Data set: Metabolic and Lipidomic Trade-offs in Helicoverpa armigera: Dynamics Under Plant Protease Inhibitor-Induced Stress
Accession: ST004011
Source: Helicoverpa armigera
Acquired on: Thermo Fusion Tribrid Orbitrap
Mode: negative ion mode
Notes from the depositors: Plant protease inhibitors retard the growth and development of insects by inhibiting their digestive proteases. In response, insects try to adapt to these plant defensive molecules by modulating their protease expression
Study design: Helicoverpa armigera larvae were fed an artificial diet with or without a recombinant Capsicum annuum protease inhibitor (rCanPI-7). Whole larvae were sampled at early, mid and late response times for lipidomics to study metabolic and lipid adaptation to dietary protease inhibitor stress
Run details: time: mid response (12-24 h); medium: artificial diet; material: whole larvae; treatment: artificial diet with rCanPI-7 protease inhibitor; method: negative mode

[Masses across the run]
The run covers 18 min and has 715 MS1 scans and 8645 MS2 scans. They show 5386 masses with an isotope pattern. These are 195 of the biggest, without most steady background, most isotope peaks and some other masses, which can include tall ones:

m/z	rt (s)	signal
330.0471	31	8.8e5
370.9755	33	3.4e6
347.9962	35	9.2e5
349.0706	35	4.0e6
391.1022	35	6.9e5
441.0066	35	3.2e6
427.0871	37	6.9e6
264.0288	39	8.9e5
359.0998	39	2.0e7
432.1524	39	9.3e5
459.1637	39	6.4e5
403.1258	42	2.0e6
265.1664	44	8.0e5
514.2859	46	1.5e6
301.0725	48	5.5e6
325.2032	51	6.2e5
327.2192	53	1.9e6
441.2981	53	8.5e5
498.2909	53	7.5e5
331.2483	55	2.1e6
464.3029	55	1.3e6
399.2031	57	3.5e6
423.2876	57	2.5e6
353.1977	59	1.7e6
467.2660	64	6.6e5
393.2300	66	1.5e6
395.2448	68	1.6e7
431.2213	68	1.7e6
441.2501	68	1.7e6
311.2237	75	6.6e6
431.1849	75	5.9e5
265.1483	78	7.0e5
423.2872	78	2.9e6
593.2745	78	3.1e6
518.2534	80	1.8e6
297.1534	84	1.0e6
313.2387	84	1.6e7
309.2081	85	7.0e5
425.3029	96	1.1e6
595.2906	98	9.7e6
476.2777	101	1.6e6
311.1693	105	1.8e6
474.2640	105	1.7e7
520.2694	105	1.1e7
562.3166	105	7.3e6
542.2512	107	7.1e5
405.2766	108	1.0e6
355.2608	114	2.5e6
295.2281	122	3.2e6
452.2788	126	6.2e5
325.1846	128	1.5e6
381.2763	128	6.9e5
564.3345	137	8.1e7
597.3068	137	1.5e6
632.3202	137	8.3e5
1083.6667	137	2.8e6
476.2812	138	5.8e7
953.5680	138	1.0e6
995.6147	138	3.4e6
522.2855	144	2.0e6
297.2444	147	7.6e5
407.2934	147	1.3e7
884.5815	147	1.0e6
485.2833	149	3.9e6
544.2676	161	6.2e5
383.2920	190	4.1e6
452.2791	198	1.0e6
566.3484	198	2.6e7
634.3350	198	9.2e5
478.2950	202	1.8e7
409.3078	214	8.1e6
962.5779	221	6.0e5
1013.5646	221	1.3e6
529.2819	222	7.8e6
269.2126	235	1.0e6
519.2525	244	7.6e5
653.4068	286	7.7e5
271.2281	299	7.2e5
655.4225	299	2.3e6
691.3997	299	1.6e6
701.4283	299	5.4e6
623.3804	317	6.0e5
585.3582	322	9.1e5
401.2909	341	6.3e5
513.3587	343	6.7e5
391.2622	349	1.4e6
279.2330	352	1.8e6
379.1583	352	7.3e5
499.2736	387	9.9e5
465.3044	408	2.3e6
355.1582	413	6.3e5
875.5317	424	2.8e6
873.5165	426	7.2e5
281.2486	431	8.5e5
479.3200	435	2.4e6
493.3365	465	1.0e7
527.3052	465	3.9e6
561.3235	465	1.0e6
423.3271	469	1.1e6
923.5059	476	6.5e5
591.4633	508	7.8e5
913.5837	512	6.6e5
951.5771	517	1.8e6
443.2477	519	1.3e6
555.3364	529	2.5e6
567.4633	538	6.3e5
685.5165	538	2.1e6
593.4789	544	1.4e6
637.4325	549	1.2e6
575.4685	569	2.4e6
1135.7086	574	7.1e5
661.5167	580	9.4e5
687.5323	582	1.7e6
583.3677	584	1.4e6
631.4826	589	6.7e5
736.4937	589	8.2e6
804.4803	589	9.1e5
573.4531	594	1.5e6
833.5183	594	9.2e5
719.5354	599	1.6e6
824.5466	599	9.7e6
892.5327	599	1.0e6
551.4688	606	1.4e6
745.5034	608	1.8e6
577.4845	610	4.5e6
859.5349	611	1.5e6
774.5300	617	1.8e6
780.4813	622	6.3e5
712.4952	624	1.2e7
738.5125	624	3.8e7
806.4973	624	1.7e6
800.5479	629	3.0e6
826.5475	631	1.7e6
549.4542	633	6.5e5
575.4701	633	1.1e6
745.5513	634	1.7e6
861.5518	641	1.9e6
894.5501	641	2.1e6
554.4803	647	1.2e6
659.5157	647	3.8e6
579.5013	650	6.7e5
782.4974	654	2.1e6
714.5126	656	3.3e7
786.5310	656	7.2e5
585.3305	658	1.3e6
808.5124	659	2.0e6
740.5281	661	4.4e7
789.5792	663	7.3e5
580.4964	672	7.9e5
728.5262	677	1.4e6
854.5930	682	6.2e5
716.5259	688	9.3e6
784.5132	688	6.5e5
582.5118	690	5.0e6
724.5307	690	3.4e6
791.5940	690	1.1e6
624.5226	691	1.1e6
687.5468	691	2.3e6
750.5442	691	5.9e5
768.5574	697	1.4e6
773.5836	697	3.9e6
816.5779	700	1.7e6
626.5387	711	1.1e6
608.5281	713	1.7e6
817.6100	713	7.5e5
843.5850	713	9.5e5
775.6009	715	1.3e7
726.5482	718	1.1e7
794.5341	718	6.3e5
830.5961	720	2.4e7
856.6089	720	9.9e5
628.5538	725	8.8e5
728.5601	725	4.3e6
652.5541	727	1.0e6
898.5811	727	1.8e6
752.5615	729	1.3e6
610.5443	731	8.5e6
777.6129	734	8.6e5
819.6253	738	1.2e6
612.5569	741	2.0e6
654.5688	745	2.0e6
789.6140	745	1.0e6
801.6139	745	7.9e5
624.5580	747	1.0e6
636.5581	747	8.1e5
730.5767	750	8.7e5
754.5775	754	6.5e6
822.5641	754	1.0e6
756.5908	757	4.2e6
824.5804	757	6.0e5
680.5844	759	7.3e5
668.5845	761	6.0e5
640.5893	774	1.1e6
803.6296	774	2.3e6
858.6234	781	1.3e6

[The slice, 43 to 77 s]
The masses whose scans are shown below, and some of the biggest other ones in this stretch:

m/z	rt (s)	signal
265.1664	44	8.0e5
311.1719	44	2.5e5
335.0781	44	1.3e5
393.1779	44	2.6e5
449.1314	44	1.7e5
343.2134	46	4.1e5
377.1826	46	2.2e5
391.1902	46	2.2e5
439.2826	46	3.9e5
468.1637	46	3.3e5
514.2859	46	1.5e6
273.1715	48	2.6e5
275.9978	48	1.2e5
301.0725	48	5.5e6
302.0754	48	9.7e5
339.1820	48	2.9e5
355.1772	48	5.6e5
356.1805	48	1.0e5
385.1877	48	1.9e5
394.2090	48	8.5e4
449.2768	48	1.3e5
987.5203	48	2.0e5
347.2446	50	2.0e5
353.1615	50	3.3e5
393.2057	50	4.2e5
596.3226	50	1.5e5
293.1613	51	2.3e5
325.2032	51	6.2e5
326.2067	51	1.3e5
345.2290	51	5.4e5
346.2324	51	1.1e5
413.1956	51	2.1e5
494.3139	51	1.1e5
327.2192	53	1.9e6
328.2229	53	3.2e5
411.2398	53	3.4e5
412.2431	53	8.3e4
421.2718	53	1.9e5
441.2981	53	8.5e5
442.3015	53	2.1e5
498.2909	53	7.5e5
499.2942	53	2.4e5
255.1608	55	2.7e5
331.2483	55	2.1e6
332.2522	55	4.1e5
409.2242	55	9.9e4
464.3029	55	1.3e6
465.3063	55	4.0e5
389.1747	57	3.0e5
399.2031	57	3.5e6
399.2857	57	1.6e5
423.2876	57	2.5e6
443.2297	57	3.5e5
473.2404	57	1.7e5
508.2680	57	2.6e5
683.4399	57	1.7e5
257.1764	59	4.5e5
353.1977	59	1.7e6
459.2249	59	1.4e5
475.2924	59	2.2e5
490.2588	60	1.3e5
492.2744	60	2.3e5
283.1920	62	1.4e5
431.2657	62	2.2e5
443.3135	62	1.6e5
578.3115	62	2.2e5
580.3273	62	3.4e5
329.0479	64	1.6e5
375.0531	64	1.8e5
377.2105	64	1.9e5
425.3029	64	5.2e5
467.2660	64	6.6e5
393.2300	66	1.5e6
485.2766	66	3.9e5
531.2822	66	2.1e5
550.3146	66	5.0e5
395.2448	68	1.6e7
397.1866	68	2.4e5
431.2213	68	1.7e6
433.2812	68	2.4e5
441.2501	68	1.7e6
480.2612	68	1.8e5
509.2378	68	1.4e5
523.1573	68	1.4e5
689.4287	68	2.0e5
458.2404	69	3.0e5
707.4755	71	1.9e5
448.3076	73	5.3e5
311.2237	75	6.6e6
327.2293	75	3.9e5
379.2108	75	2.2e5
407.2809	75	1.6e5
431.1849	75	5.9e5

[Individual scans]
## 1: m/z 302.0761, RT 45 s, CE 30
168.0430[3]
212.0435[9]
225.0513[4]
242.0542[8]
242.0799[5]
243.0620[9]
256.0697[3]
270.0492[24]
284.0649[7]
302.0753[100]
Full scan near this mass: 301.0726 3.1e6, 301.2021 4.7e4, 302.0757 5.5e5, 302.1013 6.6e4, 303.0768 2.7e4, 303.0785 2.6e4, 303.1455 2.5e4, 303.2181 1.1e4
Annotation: Composition C16H13O6-; not identified further. What was isolated is the M+1 isotope of that ion.

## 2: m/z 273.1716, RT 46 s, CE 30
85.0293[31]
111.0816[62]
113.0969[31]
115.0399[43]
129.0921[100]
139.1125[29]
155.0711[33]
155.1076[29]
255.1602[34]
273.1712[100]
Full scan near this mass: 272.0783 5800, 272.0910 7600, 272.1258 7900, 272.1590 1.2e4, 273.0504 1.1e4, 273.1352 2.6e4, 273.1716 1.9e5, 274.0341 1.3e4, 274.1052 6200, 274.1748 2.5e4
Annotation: Tentatively the lipid FA 14:1;O3 (C14H26O5, [M-H]-).
Annotated peaks: 85.0293 = C4H5O2-; 111.0816 = C7H11O-; 113.0969 = C7H13O-; 115.0399 = C5H7O3-; 129.0921 = C7H13O2-; 139.1125 = C9H15O-; 155.0711 = C8H11O3-; 155.1076 = C9H15O2-; 255.1602 = C14H23O4-; 273.1712 = C14H25O5- (precursor)

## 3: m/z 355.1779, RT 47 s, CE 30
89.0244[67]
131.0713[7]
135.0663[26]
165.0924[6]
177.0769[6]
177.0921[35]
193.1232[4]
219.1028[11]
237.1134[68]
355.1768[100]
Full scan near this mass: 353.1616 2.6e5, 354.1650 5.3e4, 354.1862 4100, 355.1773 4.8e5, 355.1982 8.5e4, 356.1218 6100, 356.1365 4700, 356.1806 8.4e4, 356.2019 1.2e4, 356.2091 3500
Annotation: Tentative formulas, best first: C18H27O7-, score 0.62. Top candidate: [M-H]- of C18H28O7. Under C18H27O7-: fragments: 237.1134 C13H17O4-, 219.1028 C13H15O3-, 193.1232 C12H17O2-, 177.0921 C11H13O2-, 177.0769 C7H13O5-, 165.0924 C10H13O2-, 135.0663 C5H11O4-, 131.0713 C6H11O3-, 89.0244 C3H5O3-.

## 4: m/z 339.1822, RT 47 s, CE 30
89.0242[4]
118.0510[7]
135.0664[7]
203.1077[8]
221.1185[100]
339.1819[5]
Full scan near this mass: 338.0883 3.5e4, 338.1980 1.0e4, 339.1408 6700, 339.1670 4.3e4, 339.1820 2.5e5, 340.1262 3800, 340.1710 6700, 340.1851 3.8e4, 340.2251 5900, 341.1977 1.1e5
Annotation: Composition C18H27O6-; not identified further.
Annotated peaks: 89.0242 = C3H5O3-; 135.0664 = C5H11O4-; 203.1077 = C13H15O2-; 221.1185 = C13H17O3-; 339.1819 = C18H27O6- (precursor)

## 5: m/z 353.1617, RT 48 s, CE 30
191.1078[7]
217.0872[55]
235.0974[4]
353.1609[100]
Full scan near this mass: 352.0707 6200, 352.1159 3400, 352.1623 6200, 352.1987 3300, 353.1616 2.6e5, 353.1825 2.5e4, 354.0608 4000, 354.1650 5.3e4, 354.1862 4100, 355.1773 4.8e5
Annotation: Tentative composition C18H25O7-.
Annotated peaks: 191.1078 = C12H15O2-; 217.0872 = C13H13O3-; 235.0974 = C13H15O4-; 353.1609 = C18H25O7- (precursor)

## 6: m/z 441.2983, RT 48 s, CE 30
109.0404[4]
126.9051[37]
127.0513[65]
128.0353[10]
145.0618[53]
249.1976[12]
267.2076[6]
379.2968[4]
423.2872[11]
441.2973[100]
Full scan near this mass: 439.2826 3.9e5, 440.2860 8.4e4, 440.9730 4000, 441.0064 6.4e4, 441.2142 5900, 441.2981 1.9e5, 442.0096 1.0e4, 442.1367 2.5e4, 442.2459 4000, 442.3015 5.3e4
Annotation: Likely formula C23H42N2O6 ([M-H]-, ion C23H41N2O6-). Likely class: Carboxylic acids and derivatives.
Annotated peaks: 109.0404 = C5H5N2O-; 127.0513 = C5H7N2O2-; 128.0353 = C5H6NO3-; 145.0618 = C5H9N2O3-; 249.1976 = C15H25N2O-; 267.2076 = C15H27N2O2-; 379.2968 = C22H39N2O3-; 423.2872 = C23H39N2O5-; 441.2973 = C23H41N2O6- (precursor)

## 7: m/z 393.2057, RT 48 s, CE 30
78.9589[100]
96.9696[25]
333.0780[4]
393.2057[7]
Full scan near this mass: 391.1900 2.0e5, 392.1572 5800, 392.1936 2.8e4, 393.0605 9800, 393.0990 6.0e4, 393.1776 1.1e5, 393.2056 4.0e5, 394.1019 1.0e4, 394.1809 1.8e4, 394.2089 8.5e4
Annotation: Likely formula C18H35O7P ([M-H]-, ion C18H34O7P-).
Annotated peaks: 78.9589 = O3P-; 96.9696 = H2O4P-; 393.2057 = C18H34O7P- (precursor)

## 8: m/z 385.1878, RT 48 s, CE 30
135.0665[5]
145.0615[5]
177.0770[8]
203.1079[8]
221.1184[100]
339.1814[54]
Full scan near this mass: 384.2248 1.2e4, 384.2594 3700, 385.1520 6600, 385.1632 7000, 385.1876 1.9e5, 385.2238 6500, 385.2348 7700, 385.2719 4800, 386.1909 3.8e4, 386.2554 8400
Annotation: Composition C19H29O8-; not identified further.
Annotated peaks: 135.0665 = C5H11O4-; 177.0770 = C7H13O5-; 203.1079 = C13H15O2-; 221.1184 = C13H17O3-; 339.1814 = C18H27O6-

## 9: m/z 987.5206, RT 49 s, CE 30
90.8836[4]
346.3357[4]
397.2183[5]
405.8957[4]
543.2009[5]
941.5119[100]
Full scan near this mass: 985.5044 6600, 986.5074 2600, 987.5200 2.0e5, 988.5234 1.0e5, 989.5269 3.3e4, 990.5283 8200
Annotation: Tentative composition C49H79O20-.
Annotated peaks: 397.2183 = C28H29O2-; 941.5119 = C48H77O18-

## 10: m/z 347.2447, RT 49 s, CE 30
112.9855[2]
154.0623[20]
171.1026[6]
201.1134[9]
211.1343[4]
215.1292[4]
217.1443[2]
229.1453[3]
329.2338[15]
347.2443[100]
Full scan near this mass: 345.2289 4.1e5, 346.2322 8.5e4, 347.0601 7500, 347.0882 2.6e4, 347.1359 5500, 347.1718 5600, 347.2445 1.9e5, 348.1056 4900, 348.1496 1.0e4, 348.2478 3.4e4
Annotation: Likely formula C18H36O6 ([M-H]-, ion C18H35O6-). Likely class: Fatty Acyls.
Annotated peaks: 171.1026 = C9H15O3-; 201.1134 = C10H17O4-; 215.1292 = C11H19O4-; 217.1443 = C11H21O4-; 229.1453 = C12H21O4-; 329.2338 = C18H33O5-; 347.2443 = C18H35O6- (precursor)
Possible structures for C18H36O6 [M-H]- (probability): 9,10,12,13-Tetrahydroxyoctadecanoic acid, CCCCCC(O)C(O)CC(O)C(O)CCCCCCCC(=O)O: 49%; 9,10,11,12-tetrahydroxyoctadecanoic acid, CCCCCCC(O)C(O)C(O)C(O)CCCCCCCC(=O)O: 6%; not listed: 45%

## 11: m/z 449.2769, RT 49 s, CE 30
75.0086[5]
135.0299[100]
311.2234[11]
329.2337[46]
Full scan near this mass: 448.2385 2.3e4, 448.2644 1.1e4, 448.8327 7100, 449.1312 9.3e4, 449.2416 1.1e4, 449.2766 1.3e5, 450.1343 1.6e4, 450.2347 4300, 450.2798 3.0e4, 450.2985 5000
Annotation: Tentative composition C22H41O9-.
Annotated peaks: 75.0086 = C2H3O3-; 135.0299 = C4H7O5-; 311.2234 = C18H31O4-; 329.2337 = C18H33O5-

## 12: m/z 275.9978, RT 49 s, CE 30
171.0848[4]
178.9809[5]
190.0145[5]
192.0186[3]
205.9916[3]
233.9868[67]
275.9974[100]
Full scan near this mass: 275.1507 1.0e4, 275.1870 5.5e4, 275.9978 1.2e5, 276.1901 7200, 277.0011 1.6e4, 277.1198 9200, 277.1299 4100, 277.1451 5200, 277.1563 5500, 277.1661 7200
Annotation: Likely formula C12H7NO5S ([M-H]-, ion C12H6NO5S-).

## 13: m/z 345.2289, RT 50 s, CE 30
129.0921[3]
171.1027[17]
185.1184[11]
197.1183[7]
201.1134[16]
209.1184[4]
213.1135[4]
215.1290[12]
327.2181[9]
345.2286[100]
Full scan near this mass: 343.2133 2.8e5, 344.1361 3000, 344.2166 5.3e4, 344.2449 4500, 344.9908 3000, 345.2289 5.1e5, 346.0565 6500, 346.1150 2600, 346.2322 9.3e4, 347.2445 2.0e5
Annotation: Likely formula C18H34O6 ([M-H]-, ion C18H33O6-). Likely class: Fatty Acyls.
Annotated peaks: 129.0921 = C7H13O2-; 171.1027 = C9H15O3-; 185.1184 = C10H17O3-; 197.1183 = C11H17O3-; 201.1134 = C10H17O4-; 213.1135 = C11H17O4-; 215.1290 = C11H19O4-; 327.2181 = C18H31O5-; 345.2286 = C18H33O6- (precursor)
Possible structures for C18H34O6 [M-H]- (probability): CCCCCC(O)C(O)C1OC1C(O)CCCCCCCC(=O)O: 11%; not listed: 89%

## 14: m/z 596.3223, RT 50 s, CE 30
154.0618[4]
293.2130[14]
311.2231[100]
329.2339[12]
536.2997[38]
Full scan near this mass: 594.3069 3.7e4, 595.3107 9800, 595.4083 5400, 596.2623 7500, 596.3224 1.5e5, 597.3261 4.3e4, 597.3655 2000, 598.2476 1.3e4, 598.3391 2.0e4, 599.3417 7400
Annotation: Tentatively the lipid LPC 18:2;O2 (C26H50NO9P, [M+HCOO]-).
Annotated peaks: 293.2130 = C18H29O3-; 311.2231 = C18H31O4-; 329.2339 = C18H33O5-; 536.2997 = C25H47NO9P-

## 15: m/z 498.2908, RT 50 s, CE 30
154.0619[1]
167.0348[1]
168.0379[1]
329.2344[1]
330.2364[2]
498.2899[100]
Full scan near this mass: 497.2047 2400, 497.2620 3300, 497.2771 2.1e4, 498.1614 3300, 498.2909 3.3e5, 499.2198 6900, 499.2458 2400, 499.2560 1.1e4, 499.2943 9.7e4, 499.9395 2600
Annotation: Tentative composition C26H44NO6S-. A better scan would help confirm this.
Annotated peaks: 167.0348 = C8H7O4-; 329.2344 = C18H33O5-; 330.2364 = C25H30-•; 498.2899 = C26H44NO6S- (precursor)
Possible structures for C26H45NO6S [M-H]- (probability): Taurodeoxycholic acid, CC(CCC(=O)NCCS(=O)(=O)O)C1CCC2C3CCC4CC(O)CCC4(C)C3CC(O)C12C: 24%; CC(CCC(=O)NCCS(=O)(=O)O)C1CCC2C1C(C)CC1C2C(O)CC2CC(O)CCC21C: 3%; CC(CCC(=O)NCCOS(=O)(=O)O)C1CCC2C3CCC4CC(O)CCC4(C)C3CCC12C: 3%; not listed: 70%

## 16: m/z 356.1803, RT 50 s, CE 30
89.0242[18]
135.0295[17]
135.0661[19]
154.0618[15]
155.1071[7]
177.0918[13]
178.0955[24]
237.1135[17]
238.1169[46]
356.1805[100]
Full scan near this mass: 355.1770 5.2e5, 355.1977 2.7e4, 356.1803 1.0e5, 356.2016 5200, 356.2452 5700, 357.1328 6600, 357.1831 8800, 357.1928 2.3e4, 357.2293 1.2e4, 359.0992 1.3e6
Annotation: Unassigned.

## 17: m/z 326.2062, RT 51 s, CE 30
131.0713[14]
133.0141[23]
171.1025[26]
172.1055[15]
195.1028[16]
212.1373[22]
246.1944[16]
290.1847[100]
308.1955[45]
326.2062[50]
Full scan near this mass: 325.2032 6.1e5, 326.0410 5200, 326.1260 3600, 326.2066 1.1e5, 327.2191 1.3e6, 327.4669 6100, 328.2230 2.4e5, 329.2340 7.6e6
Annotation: Composition C18H29O5-; not identified further. What was isolated is the M+1 isotope of that ion.

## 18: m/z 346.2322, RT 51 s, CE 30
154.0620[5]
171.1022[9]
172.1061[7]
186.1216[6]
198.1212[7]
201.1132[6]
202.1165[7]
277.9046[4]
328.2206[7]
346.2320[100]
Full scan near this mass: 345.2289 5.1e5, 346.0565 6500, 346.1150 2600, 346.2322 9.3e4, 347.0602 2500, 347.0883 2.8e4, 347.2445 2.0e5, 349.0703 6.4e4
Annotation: Composition C18H33O6-; not identified further. What was isolated is the M+1 isotope of that ion.

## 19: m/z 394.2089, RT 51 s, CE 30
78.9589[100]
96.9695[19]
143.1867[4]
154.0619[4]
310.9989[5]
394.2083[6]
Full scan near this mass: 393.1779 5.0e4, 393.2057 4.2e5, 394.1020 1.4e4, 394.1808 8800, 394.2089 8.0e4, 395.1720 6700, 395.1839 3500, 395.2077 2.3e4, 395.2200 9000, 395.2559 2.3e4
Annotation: Likely formula C18H35O7P ([M-H]-, ion C18H34O7P-). What was isolated is the M+1 isotope of that ion.

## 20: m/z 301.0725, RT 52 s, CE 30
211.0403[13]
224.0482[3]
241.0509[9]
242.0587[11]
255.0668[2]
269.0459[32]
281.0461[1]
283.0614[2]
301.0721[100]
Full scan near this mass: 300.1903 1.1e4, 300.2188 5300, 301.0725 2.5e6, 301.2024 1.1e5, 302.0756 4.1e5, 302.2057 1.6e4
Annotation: Composition C16H13O6-; not identified further.
Annotated peaks: 211.0403 = C13H7O3-; 241.0509 = C14H9O4-; 242.0587 = C14H10O4-•; 255.0668 = C15H11O4-; 269.0459 = C15H9O5-; 283.0614 = C16H11O5-; 301.0721 = C16H13O6- (precursor)

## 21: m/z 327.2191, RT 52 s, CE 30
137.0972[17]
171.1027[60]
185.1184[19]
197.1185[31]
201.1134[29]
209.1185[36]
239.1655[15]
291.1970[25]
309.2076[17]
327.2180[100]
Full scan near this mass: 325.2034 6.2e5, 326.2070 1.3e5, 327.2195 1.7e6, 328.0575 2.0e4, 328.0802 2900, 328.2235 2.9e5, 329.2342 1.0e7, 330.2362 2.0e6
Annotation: Elutes with scan 13, and together they fit one molecule, C18H34O6, as [M-H]- there and [M-H-H2O]- here. That would make the ion C18H31O5-.
Annotated peaks: 137.0972 = C9H13O-; 171.1027 = C9H15O3-; 185.1184 = C10H17O3-; 197.1185 = C11H17O3-; 201.1134 = C10H17O4-; 209.1185 = C12H17O3-; 239.1655 = C14H23O3-; 291.1970 = C18H27O3-; 309.2076 = C18H29O4-; 327.2180 = C18H31O5- (precursor)

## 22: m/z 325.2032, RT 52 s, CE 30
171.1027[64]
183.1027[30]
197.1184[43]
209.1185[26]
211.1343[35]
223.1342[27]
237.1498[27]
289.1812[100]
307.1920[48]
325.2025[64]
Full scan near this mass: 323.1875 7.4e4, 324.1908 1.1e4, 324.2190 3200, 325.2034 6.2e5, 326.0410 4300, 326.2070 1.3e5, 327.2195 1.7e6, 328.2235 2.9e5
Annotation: Composition C18H29O5-; not identified further.
Annotated peaks: 171.1027 = C9H15O3-; 183.1027 = C10H15O3-; 197.1184 = C11H17O3-; 209.1185 = C12H17O3-; 211.1343 = C12H19O3-; 223.1342 = C13H19O3-; 237.1498 = C14H21O3-; 289.1812 = C18H25O3-; 307.1920 = C18H27O4-; 325.2025 = C18H29O5- (precursor)

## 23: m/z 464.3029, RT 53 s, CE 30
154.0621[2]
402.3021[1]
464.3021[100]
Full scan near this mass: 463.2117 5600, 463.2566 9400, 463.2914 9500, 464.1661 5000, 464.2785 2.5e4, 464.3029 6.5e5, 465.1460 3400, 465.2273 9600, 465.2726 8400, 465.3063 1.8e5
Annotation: Tentative composition C26H42NO6-. A better scan would help confirm this.

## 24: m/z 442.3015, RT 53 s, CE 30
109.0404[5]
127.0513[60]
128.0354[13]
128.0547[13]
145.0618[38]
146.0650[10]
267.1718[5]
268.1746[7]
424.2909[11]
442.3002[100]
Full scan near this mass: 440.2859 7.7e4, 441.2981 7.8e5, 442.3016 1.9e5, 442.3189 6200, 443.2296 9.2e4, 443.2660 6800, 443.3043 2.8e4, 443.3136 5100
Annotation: Likely formula C23H42N2O6 ([M-H]-, ion C23H41N2O6-). Likely class: Carboxylic acids and derivatives. What was isolated is the M+1 isotope of that ion.

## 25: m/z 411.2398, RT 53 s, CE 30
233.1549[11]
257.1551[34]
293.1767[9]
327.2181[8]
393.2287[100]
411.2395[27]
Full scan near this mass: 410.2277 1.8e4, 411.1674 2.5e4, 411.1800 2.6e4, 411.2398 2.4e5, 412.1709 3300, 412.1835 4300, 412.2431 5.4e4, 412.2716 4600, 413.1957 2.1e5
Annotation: Likely formula C22H36O7 ([M-H]-, ion C22H35O7-).
Annotated peaks: 233.1549 = C15H21O2-; 293.1767 = C17H25O4-; 327.2181 = C18H31O5-; 393.2287 = C22H33O6-; 411.2395 = C22H35O7- (precursor)

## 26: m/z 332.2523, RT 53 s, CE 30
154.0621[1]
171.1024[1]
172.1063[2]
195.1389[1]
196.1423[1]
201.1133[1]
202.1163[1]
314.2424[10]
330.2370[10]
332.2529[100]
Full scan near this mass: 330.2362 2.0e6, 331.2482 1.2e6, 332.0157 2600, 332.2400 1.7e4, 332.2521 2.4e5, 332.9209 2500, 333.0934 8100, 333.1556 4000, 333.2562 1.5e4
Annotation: Composition C18H35O5-; not identified further. What was isolated is the M+1 isotope of that ion.

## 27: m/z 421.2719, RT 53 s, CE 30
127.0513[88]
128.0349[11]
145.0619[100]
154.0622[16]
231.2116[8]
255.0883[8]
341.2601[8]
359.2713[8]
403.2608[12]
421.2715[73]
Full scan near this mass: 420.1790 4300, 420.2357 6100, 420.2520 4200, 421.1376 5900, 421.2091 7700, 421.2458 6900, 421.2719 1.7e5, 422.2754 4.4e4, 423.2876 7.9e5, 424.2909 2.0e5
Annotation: Composition C23H37N2O5-; not identified further. Likely class: Carboxylic acids and derivatives.
Annotated peaks: 127.0513 = C5H7N2O2-; 128.0349 = C5H6NO3-; 145.0619 = C5H9N2O3-; 231.2116 = C17H27-; 341.2601 = C22H33N2O-; 359.2713 = C22H35N2O2-; 403.2608 = C23H35N2O4-; 421.2715 = C23H37N2O5- (precursor)

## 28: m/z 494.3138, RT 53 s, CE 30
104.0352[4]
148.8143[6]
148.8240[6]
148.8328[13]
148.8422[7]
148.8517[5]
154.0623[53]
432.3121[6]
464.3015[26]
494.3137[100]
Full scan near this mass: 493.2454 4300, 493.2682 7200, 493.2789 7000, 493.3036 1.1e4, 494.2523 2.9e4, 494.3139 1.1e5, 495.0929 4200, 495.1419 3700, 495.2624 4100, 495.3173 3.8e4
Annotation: Tentative composition C27H44NO7-.

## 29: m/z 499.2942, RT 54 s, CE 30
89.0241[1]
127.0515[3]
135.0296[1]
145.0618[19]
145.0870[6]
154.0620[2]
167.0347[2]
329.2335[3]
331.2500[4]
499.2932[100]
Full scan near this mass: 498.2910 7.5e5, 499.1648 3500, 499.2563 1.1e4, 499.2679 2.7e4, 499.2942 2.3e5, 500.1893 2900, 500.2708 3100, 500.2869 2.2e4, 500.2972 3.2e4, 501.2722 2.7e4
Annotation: Tentative composition C26H44NO6S-. What was isolated is the M+1 isotope of that ion.

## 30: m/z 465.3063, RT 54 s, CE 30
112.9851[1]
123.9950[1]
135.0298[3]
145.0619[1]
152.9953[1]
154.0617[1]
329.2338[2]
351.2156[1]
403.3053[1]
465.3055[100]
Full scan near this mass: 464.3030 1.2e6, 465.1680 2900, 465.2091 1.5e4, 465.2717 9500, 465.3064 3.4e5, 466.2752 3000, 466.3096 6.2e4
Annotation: Tentative composition C26H42NO6-. What was isolated is the M+1 isotope of that ion.

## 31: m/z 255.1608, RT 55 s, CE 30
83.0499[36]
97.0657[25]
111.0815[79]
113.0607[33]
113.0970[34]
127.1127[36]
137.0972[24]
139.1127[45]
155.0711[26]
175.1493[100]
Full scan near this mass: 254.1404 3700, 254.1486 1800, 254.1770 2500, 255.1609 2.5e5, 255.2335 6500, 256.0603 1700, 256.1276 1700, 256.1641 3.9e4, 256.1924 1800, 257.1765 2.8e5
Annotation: Composition C14H23O4-; not identified further.
Annotated peaks: 83.0499 = C5H7O-; 97.0657 = C6H9O-; 111.0815 = C7H11O-; 113.0607 = C6H9O2-; 113.0970 = C7H13O-; 127.1127 = C8H15O-; 137.0972 = C9H13O-; 139.1127 = C9H15O-; 155.0711 = C8H11O3-; 175.1493 = C13H19-

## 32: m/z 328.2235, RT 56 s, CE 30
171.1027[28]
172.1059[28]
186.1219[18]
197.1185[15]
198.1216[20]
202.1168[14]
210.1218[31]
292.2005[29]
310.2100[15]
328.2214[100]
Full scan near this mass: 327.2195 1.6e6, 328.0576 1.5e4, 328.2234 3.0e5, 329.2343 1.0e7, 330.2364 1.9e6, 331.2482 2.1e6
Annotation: Unknown.

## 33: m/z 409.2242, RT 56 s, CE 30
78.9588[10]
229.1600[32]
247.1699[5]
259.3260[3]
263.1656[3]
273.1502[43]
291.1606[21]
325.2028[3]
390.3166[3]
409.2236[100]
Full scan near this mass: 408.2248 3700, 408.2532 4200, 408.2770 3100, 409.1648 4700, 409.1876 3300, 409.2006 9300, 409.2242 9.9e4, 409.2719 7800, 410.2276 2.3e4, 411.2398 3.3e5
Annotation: Tentative composition C22H33O7-.
Annotated peaks: 229.1600 = C16H21O-; 247.1699 = C16H23O2-; 263.1656 = C16H23O3-; 273.1502 = C17H21O3-; 291.1606 = C17H23O4-; 325.2028 = C18H29O5-; 409.2236 = C22H33O7- (precursor)

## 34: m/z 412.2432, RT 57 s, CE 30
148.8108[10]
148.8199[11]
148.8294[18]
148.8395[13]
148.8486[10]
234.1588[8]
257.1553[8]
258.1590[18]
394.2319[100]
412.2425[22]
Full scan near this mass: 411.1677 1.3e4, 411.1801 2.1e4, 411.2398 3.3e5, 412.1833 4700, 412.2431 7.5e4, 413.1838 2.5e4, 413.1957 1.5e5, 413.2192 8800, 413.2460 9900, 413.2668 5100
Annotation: Composition C22H35O7-; not identified further. What was isolated is the M+1 isotope of that ion.

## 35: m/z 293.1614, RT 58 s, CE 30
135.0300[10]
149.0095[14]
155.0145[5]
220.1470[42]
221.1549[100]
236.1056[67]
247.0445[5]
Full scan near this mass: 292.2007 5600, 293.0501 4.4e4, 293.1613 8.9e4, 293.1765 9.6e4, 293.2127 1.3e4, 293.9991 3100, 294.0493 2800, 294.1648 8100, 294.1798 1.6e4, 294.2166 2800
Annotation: Tentative formulas, best first: C14H21N4O3-, score 0.09. The spectrum may be mixed.

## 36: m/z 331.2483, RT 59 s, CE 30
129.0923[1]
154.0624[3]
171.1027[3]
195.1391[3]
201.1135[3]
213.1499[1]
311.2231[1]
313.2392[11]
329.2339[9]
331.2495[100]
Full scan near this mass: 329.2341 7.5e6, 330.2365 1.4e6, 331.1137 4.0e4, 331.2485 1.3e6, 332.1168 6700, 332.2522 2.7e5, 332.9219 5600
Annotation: Composition C18H35O5-; not identified further. Likely class: Fatty Acyls.
Annotated peaks: 129.0923 = C7H13O2-; 171.1027 = C9H15O3-; 201.1135 = C10H17O4-; 213.1499 = C12H21O3-; 313.2392 = C18H33O4-; 331.2495 = C18H35O5- (precursor)

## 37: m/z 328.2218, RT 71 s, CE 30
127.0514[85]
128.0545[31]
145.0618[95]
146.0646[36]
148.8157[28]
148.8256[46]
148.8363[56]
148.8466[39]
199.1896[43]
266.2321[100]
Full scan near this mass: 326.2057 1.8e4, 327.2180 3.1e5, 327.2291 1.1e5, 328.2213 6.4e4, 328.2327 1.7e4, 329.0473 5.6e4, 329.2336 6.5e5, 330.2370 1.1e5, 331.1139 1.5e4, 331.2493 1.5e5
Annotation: Tentative composition C18H31O5-. What was isolated is the M+1 isotope of that ion.

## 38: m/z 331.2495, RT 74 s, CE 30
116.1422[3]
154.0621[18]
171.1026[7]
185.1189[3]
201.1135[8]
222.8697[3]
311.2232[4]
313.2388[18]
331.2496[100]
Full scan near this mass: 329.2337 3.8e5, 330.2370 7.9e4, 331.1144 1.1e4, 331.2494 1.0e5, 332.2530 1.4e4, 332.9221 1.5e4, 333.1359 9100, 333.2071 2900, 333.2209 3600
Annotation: Likely formula C18H36O5 ([M-H]-, ion C18H35O5-). Likely class: Fatty Acyls.
Annotated peaks: 171.1026 = C9H15O3-; 185.1189 = C10H17O3-; 201.1135 = C10H17O4-; 313.2388 = C18H33O4-; 331.2496 = C18H35O5- (precursor)
Possible structures for C18H36O5 [M-H]- (probability): Isophloionolic acid, O=C(O)CCCCCCCC(O)C(O)CCCCCCCCO: 18%; 9,10,11-trihydroxyoctadecanoic acid, CCCCCCCC(O)C(O)C(O)CCCCCCCC(=O)O: 10%; 9,10,12-trihydroxyoctadecanoic acid, CCCCCCC(O)CC(O)C(O)CCCCCCCC(=O)O: 4%; not listed: 68%

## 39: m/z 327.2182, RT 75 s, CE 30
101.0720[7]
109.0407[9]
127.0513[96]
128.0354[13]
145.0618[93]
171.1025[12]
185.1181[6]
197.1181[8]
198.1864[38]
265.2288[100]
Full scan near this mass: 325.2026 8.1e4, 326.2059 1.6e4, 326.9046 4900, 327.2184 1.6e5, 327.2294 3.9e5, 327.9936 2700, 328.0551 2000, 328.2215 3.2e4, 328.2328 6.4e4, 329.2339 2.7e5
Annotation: This mass peaks at the same time as that of scan 13, and together they fit one molecule, C18H34O6, as [M-H]- there and [M-H-H2O]- here. That would make the ion C18H31O5-.

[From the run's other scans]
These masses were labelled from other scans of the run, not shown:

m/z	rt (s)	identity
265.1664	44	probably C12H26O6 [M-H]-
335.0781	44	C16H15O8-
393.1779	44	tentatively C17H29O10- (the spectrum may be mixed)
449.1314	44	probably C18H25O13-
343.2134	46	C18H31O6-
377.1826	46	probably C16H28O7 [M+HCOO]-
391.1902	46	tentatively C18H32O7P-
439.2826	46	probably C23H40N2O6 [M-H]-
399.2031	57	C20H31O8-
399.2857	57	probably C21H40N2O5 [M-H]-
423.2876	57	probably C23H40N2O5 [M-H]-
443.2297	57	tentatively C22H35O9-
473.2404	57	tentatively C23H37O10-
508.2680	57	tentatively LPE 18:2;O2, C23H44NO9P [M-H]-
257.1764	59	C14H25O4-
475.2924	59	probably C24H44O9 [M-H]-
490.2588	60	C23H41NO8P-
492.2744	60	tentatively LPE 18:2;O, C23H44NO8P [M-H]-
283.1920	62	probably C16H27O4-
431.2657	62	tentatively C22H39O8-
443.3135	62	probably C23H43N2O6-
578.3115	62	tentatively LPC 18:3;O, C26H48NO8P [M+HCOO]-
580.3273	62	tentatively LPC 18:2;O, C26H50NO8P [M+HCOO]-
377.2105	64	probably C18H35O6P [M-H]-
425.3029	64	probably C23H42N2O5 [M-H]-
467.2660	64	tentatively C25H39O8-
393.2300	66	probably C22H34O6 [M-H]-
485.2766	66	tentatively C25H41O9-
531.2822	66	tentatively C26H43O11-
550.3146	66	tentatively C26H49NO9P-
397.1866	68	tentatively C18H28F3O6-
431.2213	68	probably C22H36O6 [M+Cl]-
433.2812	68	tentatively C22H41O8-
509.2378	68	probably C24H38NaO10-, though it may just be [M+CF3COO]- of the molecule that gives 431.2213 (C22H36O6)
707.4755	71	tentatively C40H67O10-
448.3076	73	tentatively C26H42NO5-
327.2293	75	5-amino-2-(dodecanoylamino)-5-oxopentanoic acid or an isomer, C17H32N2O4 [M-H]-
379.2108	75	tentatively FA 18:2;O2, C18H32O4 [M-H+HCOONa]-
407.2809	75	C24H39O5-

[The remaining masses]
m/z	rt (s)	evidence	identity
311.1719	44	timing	probably [M+HCOO]- of the molecule that gives 265.1664 (C12H26O6)
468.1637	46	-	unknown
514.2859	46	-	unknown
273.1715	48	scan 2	tentatively FA 14:1;O3, C14H26O5 [M-H]-
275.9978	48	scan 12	probably C12H7NO5S [M-H]-
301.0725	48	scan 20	C16H13O6-
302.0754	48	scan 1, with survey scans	probably an isotope peak of 301.0725
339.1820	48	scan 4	C18H27O6-
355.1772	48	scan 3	unknown
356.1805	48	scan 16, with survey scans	probably an isotope peak of 355.1772
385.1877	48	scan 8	C19H29O8-
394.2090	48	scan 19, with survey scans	probably an isotope peak of 393.2057
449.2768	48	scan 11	tentatively C22H41O9-
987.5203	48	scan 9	tentatively C49H79O20-
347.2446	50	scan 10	probably C18H36O6 [M-H]-
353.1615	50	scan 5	tentatively C18H25O7-
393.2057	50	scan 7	probably C18H35O7P [M-H]-
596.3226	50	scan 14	tentatively LPC 18:2;O2, C26H50NO9P [M+HCOO]-
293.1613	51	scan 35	unknown
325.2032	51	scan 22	C18H29O5-
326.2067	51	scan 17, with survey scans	probably an isotope peak of 325.2032
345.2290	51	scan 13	probably C18H34O6 [M-H]-
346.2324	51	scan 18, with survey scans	probably an isotope peak of 345.2290
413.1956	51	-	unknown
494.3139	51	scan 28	tentatively C27H44NO7-
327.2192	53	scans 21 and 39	probably C18H32O5 [M-H]-
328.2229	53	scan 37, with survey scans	probably an isotope peak of 327.2192
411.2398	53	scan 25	probably C22H36O7 [M-H]-
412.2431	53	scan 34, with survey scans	probably an isotope peak of 411.2398
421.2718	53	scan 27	C23H37N2O5-
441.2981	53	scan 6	probably C23H42N2O6 [M-H]-
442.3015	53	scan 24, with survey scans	probably an isotope peak of 441.2981
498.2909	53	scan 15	tentatively C26H44NO6S-
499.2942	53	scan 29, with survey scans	probably an isotope peak of 498.2909
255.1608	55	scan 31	C14H23O4-
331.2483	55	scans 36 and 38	probably C18H36O5 [M-H]-
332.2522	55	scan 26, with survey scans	probably an isotope peak of 331.2483
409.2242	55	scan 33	tentatively C22H33O7-
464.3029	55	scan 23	tentatively C26H42NO6-
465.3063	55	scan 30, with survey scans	probably an isotope peak of 464.3029
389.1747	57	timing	probably [M+Cl]- of the molecule that gives 399.2031 (C19H30O6)
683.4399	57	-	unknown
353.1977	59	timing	probably [M-H]- of the molecule that gives 399.2031 (C19H30O6)
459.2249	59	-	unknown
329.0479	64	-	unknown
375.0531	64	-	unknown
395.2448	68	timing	probably [M-H]- of the molecule that gives 431.2213 (C22H36O6)
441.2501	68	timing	probably [M+HCOO]- of the molecule that gives 431.2213 (C22H36O6)
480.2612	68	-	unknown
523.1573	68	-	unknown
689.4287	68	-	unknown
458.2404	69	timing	probably [M+NO3]- of the molecule that gives 431.2213 (C22H36O6)
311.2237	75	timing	probably [M-H]- of the molecule that gives 379.2108 (tentatively FA 18:2;O2)
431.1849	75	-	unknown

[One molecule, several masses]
- At 44 s, 2 masses probably come from one molecule, C12H26O6: 265.1664 [M-H]- and 311.1719 [M+HCOO]-.
- At 57 s, 3 masses probably come from one molecule, C19H30O6: 399.2031 [M+HCOO]-, 353.1977 [M-H]- and 389.1747 [M+Cl]-.
- At 68 s, 4 masses probably come from one molecule, C22H36O6: 431.2213 [M+Cl]-, 395.2448 [M-H]-, 441.2501 [M+HCOO]- and 458.2404 [M+NO3]-.
- At 75 s, 2 masses probably come from one molecule, tentatively FA 18:2;O2 (C18H32O4): 379.2108 [M-H+HCOONa]- and 311.2237 [M-H]-.